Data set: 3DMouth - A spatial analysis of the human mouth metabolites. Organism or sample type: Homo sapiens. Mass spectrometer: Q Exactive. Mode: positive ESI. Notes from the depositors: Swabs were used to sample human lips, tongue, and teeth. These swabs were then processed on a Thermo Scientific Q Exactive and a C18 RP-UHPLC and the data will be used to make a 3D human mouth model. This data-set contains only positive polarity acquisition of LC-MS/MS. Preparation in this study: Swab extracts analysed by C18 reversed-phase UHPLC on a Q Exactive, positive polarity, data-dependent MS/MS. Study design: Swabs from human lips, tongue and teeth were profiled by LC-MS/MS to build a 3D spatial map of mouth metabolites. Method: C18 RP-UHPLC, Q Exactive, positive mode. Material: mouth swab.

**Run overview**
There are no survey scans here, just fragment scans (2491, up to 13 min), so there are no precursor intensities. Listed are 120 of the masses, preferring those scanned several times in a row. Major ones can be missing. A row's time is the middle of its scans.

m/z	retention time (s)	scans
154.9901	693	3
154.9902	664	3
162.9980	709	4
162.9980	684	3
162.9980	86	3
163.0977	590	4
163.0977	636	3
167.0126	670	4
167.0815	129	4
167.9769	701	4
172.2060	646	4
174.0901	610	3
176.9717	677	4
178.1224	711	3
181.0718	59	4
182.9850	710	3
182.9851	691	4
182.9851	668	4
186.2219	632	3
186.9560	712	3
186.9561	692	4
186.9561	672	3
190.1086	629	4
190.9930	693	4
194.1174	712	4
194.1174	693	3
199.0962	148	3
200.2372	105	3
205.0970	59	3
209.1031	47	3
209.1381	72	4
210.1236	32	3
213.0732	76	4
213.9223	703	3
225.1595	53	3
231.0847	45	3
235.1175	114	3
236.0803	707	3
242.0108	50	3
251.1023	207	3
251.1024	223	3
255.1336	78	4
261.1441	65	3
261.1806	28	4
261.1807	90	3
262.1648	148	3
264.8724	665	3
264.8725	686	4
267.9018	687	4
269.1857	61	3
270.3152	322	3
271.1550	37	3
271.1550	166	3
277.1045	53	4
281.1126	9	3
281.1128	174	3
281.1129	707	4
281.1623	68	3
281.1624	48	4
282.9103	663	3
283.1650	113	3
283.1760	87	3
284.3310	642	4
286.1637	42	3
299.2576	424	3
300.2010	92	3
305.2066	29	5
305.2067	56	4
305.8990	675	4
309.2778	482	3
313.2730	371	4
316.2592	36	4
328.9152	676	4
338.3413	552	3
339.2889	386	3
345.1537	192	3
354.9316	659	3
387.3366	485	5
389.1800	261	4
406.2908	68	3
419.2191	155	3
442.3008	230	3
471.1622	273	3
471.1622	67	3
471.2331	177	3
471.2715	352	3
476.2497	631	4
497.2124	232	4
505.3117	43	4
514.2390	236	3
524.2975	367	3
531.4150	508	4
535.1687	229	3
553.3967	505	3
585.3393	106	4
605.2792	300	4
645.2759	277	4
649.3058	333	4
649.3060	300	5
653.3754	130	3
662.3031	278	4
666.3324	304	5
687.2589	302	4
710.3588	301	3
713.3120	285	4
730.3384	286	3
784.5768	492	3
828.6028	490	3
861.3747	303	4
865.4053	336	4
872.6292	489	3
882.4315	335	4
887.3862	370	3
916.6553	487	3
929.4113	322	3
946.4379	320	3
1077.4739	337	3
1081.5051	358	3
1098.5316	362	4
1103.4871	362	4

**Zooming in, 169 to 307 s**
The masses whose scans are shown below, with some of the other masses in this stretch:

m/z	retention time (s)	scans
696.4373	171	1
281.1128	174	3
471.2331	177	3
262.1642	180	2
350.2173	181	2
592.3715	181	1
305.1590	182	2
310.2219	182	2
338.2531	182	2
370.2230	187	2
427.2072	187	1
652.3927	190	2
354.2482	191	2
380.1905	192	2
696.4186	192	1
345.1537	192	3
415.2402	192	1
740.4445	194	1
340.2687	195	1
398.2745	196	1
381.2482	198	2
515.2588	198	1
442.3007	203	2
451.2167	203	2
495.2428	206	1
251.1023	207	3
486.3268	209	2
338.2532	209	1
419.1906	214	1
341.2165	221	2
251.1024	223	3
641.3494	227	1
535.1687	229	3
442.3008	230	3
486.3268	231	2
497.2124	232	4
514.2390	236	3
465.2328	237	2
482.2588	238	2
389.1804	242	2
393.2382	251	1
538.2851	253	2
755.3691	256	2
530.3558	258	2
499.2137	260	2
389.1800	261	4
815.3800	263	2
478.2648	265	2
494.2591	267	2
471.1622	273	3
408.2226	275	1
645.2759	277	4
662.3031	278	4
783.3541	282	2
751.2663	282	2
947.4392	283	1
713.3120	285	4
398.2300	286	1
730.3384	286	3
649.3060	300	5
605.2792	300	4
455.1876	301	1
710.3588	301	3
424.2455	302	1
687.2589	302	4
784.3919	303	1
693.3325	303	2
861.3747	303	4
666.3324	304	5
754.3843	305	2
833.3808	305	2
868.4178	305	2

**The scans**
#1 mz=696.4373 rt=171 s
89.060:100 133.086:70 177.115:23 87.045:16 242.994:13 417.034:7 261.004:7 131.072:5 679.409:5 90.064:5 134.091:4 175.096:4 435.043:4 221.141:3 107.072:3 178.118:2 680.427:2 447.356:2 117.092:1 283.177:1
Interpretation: Ion formula C30H66NO16+; adduct and structure open. Class: Organooxygen compounds.
Assigned peaks: 87.045 C4H7O2+; 89.060 C4H9O2+; 133.086 C6H13O3+; 177.115 C11H15NO+•; 679.409 C30H63O16+ (loss of NH3)

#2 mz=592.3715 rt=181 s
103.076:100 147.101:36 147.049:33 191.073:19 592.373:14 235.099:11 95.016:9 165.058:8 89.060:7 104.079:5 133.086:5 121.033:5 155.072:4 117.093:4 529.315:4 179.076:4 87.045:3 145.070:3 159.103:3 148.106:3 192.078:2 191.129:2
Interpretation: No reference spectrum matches. No confident formula. Low-mass fragments fit 103.076 C5H11O2+, 89.060 C4H9O2+.

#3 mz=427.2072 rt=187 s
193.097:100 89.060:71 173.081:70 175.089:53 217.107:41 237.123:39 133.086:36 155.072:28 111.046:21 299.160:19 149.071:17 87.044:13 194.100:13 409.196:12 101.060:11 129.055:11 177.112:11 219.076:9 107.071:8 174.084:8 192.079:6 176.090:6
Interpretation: C20H31N2O8+; most likely C20H30N2O8 as [M+H]+. No structure assigned.
Assigned peaks: 87.044 C4H7O2+; 89.060 C4H9O2+; 101.060 C5H9O2+; 107.071 C4H11O3+; 129.055 C6H9O3+; 133.086 C6H13O3+; 149.071 C8H9N2O+; 173.081 C8H13O4+; 177.112 C8H17O4+; 193.097 C10H13N2O2+; 217.107 C10H17O5+; 219.076 C11H11N2O3+; 237.123 C12H17N2O3+; 299.160 C14H23N2O5+; 409.196 C20H29N2O7+ (loss of H2O)

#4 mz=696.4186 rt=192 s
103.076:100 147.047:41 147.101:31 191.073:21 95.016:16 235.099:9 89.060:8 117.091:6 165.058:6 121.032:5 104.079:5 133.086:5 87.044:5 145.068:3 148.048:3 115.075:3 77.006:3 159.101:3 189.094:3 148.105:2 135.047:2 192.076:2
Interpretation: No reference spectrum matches. No confident formula. Low-mass fragments fit 103.076 C5H11O2+, 89.060 C4H9O2+.

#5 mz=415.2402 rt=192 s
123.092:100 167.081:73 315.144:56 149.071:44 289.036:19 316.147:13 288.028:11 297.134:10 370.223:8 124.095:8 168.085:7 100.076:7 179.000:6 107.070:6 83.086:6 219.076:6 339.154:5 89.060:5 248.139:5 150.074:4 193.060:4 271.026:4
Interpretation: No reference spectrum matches. Candidate ion formulas, none certain: C19H32N6NaO3+, score 0.17. Low-mass fragments fit 123.092 C7H11N2+, 107.070 C4H11O3+, 100.076 C5H10NO+, 83.086 C6H11+.

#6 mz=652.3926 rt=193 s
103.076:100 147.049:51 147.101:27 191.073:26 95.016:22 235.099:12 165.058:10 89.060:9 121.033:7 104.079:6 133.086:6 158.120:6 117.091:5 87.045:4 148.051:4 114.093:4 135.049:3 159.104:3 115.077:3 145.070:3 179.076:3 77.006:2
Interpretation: Tentative composition C28H62NO13S+.
Assigned peaks: 89.060 C4H9O2+; 95.016 C2H7O2S+; 103.076 C5H11O2+; 117.091 C6H13O2+; 133.086 C6H13O3+; 147.101 C7H15O3+

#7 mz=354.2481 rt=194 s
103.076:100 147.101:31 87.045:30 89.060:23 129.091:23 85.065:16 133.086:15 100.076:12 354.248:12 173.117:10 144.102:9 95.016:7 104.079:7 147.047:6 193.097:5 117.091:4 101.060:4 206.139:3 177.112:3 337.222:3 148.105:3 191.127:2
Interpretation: C16H36NO7+; most likely C16H32O7 as [M+NH4]+. No structure assigned. Class: Organooxygen compounds. This scan alone may not settle the call.
Assigned peaks: 85.065 C5H9O+; 87.045 C4H7O2+; 89.060 C4H9O2+; 103.076 C5H11O2+; 129.091 C7H13O2+; 133.086 C6H13O3+; 147.101 C7H15O3+; 173.117 C9H17O3+; 354.248 precursor

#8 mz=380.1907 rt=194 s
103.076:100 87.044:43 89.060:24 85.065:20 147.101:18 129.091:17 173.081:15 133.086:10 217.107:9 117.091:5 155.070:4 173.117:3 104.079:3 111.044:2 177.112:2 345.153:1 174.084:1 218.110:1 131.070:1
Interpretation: C16H30NO9+; most likely C16H26O9 as [M+NH4]+. No structure assigned. This scan alone may not settle the call.
Chance of each structure for C16H26O9 [M+NH4]+: 0.19 O=C(O)CCCCC(=O)OCCOCCOC(=O)CCCCC(=O)O; 0.81 not listed
Assigned peaks: 85.065 C5H9O+; 87.044 C4H7O2+; 89.060 C4H9O2+; 103.076 C5H11O2+; 117.091 C6H13O2+; 129.091 C7H13O2+; 133.086 C6H13O3+; 147.101 C7H15O3+; 173.081 C8H13O4+; 217.107 C10H17O5+

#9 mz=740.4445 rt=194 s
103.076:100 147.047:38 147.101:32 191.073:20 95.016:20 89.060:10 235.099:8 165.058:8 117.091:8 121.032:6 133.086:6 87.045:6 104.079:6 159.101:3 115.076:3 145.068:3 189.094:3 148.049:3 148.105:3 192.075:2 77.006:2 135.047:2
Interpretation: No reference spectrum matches. No confident formula. Low-mass fragments fit 103.076 C5H11O2+, 89.060 C4H9O2+, 87.045 C4H7O2+.

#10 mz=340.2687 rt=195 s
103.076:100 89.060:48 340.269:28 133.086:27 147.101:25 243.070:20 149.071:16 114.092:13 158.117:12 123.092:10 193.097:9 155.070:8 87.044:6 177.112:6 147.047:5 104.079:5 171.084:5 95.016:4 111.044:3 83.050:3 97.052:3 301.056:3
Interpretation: C16H38NO6+; most likely C16H34O6 as [M+NH4]+. No structure assigned.
Chance of each structure for C16H34O6 [M+NH4]+: 0.14 CCCCCOCCOCCOCCOCCOCCOC; 0.05 CC(C)OCCOCCOCCOCCOCCOC(C)C; 0.04 CCC(C)COCCOCCOCCOCCOCCOC; 0.77 not listed
Assigned peaks: 87.044 C4H7O2+; 89.060 C4H9O2+; 103.076 C5H11O2+; 133.086 C6H13O3+; 147.101 C7H15O3+; 158.117 C8H16NO2+; 177.112 C8H17O4+; 340.269 precursor

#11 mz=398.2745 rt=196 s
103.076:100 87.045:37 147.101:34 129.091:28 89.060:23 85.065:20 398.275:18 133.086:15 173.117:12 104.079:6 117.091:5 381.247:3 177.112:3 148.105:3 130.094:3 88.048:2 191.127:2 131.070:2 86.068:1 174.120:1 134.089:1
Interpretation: Tentatively C=CCOCCOCCOCCOCCOCCOCCOCCOC (C18H36O8, [M+NH4]+). Class: Organooxygen compounds.
Chance of each structure for C18H36O8 [M+NH4]+: 0.69 C=CCOCCOCCOCCOCCOCCOCCOCCOC; 0.31 not listed
Assigned peaks: 85.065 C5H9O+; 87.045 C4H7O2+; 89.060 C4H9O2+; 103.076 C5H11O2+; 117.091 C6H13O2+; 129.091 C7H13O2+; 133.086 C6H13O3+; 147.101 C7H15O3+; 173.117 C9H17O3+; 398.275 precursor

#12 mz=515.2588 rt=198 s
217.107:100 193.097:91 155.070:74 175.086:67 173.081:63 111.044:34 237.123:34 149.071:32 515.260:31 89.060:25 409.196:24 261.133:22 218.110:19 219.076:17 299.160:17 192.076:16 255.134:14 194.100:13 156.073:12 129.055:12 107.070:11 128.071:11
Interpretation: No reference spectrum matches. No confident formula. Low-mass fragments fit 107.070 C4H11O3+, 89.060 C4H9O2+. Possible markers: 89.060 (polyethylene glycol unit).

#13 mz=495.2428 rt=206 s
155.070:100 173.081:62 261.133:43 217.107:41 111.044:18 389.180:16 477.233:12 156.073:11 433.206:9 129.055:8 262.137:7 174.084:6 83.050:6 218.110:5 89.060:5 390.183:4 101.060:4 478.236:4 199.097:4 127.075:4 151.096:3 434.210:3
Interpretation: Tentative composition C22H39O12+. Another ion of the same compound would help confirm this.
Assigned peaks: 83.050 C5H7O+; 89.060 C4H9O2+; 101.060 C5H9O2+; 111.044 C6H7O2+; 129.055 C6H9O3+; 173.081 C8H13O4+; 217.107 C10H17O5+; 261.133 C12H21O6+; 389.180 C18H29O9+; 433.206 C20H33O10+ (loss of C2H6O2); 477.233 C22H37O11+ (loss of H2O)

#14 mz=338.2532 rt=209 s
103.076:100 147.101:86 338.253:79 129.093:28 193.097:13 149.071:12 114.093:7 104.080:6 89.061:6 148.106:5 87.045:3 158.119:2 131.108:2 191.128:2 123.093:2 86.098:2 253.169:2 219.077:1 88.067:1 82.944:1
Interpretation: Ion formula C16H36NO6+; adduct and structure open. Another ion of the same compound would help confirm this.
Assigned peaks: 103.076 C5H11O2+; 147.101 C7H15O3+; 338.253 precursor

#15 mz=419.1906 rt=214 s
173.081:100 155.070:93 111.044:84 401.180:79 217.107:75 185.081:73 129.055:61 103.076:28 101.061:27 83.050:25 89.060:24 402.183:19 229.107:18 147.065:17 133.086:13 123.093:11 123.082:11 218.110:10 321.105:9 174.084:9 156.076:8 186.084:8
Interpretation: C19H31O10+; most likely C19H30O10 as [M+H]+. No structure assigned.
Assigned peaks: 83.050 C5H7O+; 89.060 C4H9O2+; 103.076 C5H11O2+; 111.044 C6H7O2+; 129.055 C6H9O3+; 133.086 C6H13O3+; 147.065 C6H11O4+; 173.081 C8H13O4+; 185.081 C9H13O4+; 217.107 C10H17O5+; 229.107 C11H17O5+; 401.180 C19H29O9+ (loss of H2O)

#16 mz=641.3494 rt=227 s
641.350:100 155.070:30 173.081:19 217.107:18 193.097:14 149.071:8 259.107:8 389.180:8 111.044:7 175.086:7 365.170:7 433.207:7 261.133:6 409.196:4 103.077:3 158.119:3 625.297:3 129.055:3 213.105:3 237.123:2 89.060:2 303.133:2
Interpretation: C28H58KO13+; most likely C28H58O13 as [M+K]+. No structure assigned. Class: Organooxygen compounds. Another ion of the same compound would help confirm this.
Assigned peaks: 89.060 C4H9O2+; 111.044 C6H7O2+; 129.055 C6H9O3+; 173.081 C8H13O4+; 213.105 C13H18K+; 217.107 C10H17O5+; 261.133 C12H21O6+; 641.350 precursor

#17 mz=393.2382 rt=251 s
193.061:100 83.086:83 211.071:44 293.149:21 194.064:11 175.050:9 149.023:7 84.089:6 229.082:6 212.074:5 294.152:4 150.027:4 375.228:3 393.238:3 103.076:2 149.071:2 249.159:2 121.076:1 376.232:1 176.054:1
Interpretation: Best formula C21H32N2O5 as [M+H]+; not identified further.
Assigned peaks: 83.086 C6H11+; 149.023 C8H5O3+; 175.050 C9H7N2O2+; 193.061 C9H9N2O3+; 211.071 C9H11N2O4+; 229.082 C9H13N2O5+; 293.149 C15H21N2O4+; 393.238 precursor

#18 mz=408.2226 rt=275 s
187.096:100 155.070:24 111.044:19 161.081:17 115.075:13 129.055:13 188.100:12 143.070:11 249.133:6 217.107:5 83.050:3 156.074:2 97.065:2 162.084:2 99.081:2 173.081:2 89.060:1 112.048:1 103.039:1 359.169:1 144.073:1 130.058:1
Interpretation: C18H34NO9+; most likely C18H30O9 as [M+NH4]+. No structure assigned. Class: Carboxylic acids and derivatives.
Chance of each structure for C18H30O9 [M+NH4]+: 0.16 COC(=O)CCCCC(=O)OCCOCCOC(=O)CCCCC(=O)OC (in silico); 0.05 CCCC(C(=O)OC)C(=O)OCCOCCOC(=O)C(CCC)C(=O)OC; 0.05 COC(=O)C(C(=O)OCCOCCOC(=O)C(C(=O)OC)C(C)C)C(C)C; 0.74 not listed
Assigned peaks: 111.044 C6H7O2+; 115.075 C6H11O2+; 129.055 C6H9O3+; 143.070 C7H11O3+; 161.081 C7H13O4+; 187.096 C9H15O4+; 217.107 C10H17O5+; 249.133 C11H21O6+

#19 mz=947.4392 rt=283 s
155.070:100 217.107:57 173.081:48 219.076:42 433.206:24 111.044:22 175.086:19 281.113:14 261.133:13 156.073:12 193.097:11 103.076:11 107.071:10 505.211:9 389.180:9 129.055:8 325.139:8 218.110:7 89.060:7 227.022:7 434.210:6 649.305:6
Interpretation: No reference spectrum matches. No confident formula. Low-mass fragments fit 107.071 C4H11O3+, 103.076 C5H11O2+, 89.060 C4H9O2+.

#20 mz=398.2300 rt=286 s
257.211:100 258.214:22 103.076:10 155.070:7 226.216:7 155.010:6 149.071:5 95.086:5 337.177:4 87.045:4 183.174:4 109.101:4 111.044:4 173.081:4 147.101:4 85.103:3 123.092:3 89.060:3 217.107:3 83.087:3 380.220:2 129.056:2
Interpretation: lysophosphatidylethanolamine; LPE 12:0; C17H36NO7P; [M+H]+.
Assigned peaks: 87.045 C4H7O2+; 95.086 C7H11+; 103.076 C5H11O2+; 109.101 C8H13+; 155.010 C3H8O5P+; 183.174 C12H23O+; 226.216 C14H28NO+; 257.211 C15H29O3+; 337.177 C15H30O6P+ (loss of C2H7NO)

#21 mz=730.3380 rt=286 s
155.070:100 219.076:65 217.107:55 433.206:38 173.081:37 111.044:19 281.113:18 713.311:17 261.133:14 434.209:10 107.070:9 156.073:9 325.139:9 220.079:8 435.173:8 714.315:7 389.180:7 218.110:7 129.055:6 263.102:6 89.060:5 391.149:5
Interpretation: Formula C38H44FN7O7 ([M+H]+), rings plus double bonds: 20. No structure assigned.
Assigned peaks: 107.070 C4H11O3+; 111.044 C6H7O2+; 129.055 C6H9O3+; 173.081 C8H13O4+; 219.076 C11H11N2O3+; 263.102 C13H15N2O4+; 713.311 C38H42FN6O7+ (loss of NH3)

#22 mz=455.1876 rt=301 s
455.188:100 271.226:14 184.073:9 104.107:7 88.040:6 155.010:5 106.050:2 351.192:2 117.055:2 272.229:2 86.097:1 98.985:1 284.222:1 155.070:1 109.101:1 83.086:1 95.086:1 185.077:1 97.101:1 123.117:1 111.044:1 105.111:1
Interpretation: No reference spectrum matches. No confident formula. Low-mass fragments fit 123.117 C9H15+, 117.055 C5H9O3+, 109.101 C8H13+, 106.050 C3H8NO3+, 104.107 C5H14NO+, 97.101 C7H13+, 95.086 C7H11+, 88.040 C3H6NO2+, 86.097 C5H12N+, 83.086 C6H11+. Possible markers: 104.107 (choline).

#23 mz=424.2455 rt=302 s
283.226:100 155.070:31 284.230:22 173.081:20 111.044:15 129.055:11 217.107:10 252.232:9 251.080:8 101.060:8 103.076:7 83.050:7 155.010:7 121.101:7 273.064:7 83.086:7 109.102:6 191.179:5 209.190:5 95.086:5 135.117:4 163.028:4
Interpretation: LPE 14:1, C19H38NO7P, [M+H]+; lysophosphatidylethanolamine by its class-specific fragments.
Assigned peaks: 83.050 C5H7O+; 83.086 C6H11+; 95.086 C7H11+; 101.060 C5H9O2+; 103.076 C5H11O2+; 109.102 C8H13+; 111.044 C6H7O2+; 121.101 C9H13+; 129.055 C6H9O3+; 135.117 C10H15+; 155.010 C3H8O5P+; 173.081 C8H13O4+; 191.179 C14H23+; 209.190 C14H25O+; 252.232 C16H30NO+; 283.226 C17H31O3+

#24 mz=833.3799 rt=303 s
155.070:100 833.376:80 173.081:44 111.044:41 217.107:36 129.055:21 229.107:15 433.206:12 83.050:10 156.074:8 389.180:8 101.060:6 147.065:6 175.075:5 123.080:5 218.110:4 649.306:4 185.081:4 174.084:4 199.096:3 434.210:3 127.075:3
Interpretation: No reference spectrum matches. No confident formula. Low-mass fragments fit 101.060 C5H9O2+, 83.050 C5H7O+.

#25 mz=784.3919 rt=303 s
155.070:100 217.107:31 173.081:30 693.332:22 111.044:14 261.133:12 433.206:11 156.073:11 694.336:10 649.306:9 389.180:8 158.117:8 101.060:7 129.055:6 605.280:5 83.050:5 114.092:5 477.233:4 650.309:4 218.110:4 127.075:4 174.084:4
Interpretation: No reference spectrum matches. No confident formula. Neutral losses: C3H9NO2 to 693.332. Low-mass fragments fit 101.060 C5H9O2+.

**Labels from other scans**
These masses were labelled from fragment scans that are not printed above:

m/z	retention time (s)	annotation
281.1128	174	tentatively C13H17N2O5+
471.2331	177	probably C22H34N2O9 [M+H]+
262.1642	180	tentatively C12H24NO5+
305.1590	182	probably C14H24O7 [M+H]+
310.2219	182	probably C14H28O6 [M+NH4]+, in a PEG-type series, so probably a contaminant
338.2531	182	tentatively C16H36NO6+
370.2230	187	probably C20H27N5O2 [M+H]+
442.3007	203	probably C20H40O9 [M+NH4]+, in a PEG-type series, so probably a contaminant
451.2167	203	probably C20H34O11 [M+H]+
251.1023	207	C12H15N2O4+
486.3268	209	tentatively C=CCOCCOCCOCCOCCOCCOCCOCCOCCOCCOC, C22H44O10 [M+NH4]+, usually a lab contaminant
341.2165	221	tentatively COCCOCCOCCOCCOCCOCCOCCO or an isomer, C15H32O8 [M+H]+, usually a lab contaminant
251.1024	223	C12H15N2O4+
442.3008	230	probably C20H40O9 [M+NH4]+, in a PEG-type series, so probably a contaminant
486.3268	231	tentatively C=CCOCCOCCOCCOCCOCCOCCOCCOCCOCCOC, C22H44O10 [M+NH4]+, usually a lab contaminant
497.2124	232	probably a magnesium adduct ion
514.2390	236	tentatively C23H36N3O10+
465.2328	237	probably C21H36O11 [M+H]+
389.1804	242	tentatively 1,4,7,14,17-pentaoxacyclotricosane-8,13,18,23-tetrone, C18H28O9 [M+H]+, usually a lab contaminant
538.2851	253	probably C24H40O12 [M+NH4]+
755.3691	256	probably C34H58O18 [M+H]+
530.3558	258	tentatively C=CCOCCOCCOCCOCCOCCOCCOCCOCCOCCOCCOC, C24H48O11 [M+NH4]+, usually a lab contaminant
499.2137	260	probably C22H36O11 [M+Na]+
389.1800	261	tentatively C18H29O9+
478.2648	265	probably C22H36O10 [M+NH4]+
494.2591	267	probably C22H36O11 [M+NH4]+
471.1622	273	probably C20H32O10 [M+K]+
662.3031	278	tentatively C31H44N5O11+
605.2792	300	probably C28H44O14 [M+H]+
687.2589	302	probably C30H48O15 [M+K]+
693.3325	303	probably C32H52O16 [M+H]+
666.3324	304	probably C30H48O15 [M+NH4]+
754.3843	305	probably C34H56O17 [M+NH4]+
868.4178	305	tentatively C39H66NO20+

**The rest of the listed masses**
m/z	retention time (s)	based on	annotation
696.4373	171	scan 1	C30H66NO16+, in a PEG-type series, so probably a contaminant
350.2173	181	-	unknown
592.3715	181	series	likely a PEG-type polymer or detergent, one of a series with steps of C2H4O
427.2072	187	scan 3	probably C20H30N2O8 [M+H]+
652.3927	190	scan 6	tentatively C28H62NO13S+, in a PEG-type series, so probably a contaminant
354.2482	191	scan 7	probably C16H32O7 [M+NH4]+, in a PEG-type series, so probably a contaminant
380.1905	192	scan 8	probably C16H26O9 [M+NH4]+
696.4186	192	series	likely a PEG-type polymer or detergent, one of a series with steps of C2H4O
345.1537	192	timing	probably [M+H-H2O]+ of the molecule that gives 380.1905 (C16H26O9)
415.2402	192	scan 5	unknown
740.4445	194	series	likely a PEG-type polymer or detergent, one of a series with steps of C2H4O
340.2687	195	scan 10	probably C16H34O6 [M+NH4]+
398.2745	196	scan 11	tentatively C=CCOCCOCCOCCOCCOCCOCCOCCOC, C18H36O8 [M+NH4]+, usually a lab contaminant
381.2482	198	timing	probably [M+H]+ of the molecule that gives 398.2745 (tentatively C=CCOCCOCCOCCOCCOCCOCCOCCOC), usually a lab contaminant
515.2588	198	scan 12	unknown
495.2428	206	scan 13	tentatively C22H39O12+
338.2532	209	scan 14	probably C16H36NO6+, in a PEG-type series, so probably a contaminant
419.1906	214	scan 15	probably C19H30O10 [M+H]+
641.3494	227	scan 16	probably C28H58O13 [M+K]+
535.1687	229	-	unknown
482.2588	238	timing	probably [M+NH4]+ of the molecule that gives 465.2328 (C21H36O11)
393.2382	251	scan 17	probably C21H32N2O5 [M+H]+
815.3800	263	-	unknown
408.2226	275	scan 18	probably C18H30O9 [M+NH4]+
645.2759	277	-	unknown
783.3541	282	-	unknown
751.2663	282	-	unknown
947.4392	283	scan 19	unknown
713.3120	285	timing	probably [M+H-NH3]+ of the molecule that gives 730.3384 (C38H44FN7O7)
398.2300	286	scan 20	LPE 12:0, C17H36NO7P [M+H]+
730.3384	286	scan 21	probably C38H44FN7O7 [M+H]+
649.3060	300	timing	probably [M+H]+ of the molecule that gives 666.3324 (C30H48O15)
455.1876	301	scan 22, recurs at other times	unknown (perhaps background, or a peak's tail)
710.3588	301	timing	probably [M+NH4]+ of the molecule that gives 693.3325 (C32H52O16)
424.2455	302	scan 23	LPE 14:1, C19H38NO7P [M+H]+
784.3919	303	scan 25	unknown
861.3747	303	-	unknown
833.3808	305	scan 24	unknown

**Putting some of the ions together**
- At 192 s, 2 masses probably come from one molecule, C16H26O9: 380.1905 [M+NH4]+ and 345.1537 [M+H-H2O]+.
- At 196 s, 2 masses probably come from one molecule, tentatively C=CCOCCOCCOCCOCCOCCOCCOCCOC (C18H36O8), usually a lab contaminant: 398.2745 [M+NH4]+ and 381.2482 [M+H]+.
- At 237 s, 2 masses probably come from one molecule, C21H36O11: 465.2328 [M+H]+ and 482.2588 [M+NH4]+.
- At 286 s, 2 masses probably come from one molecule, C38H44FN7O7: 730.3384 [M+H]+ and 713.3120 [M+H-NH3]+.
- At 303 s, 2 masses probably come from one molecule, C32H52O16: 693.3325 [M+H]+ and 710.3588 [M+NH4]+.
- At 304 s, 2 masses probably come from one molecule, C30H48O15: 666.3324 [M+NH4]+ and 649.3060 [M+H]+.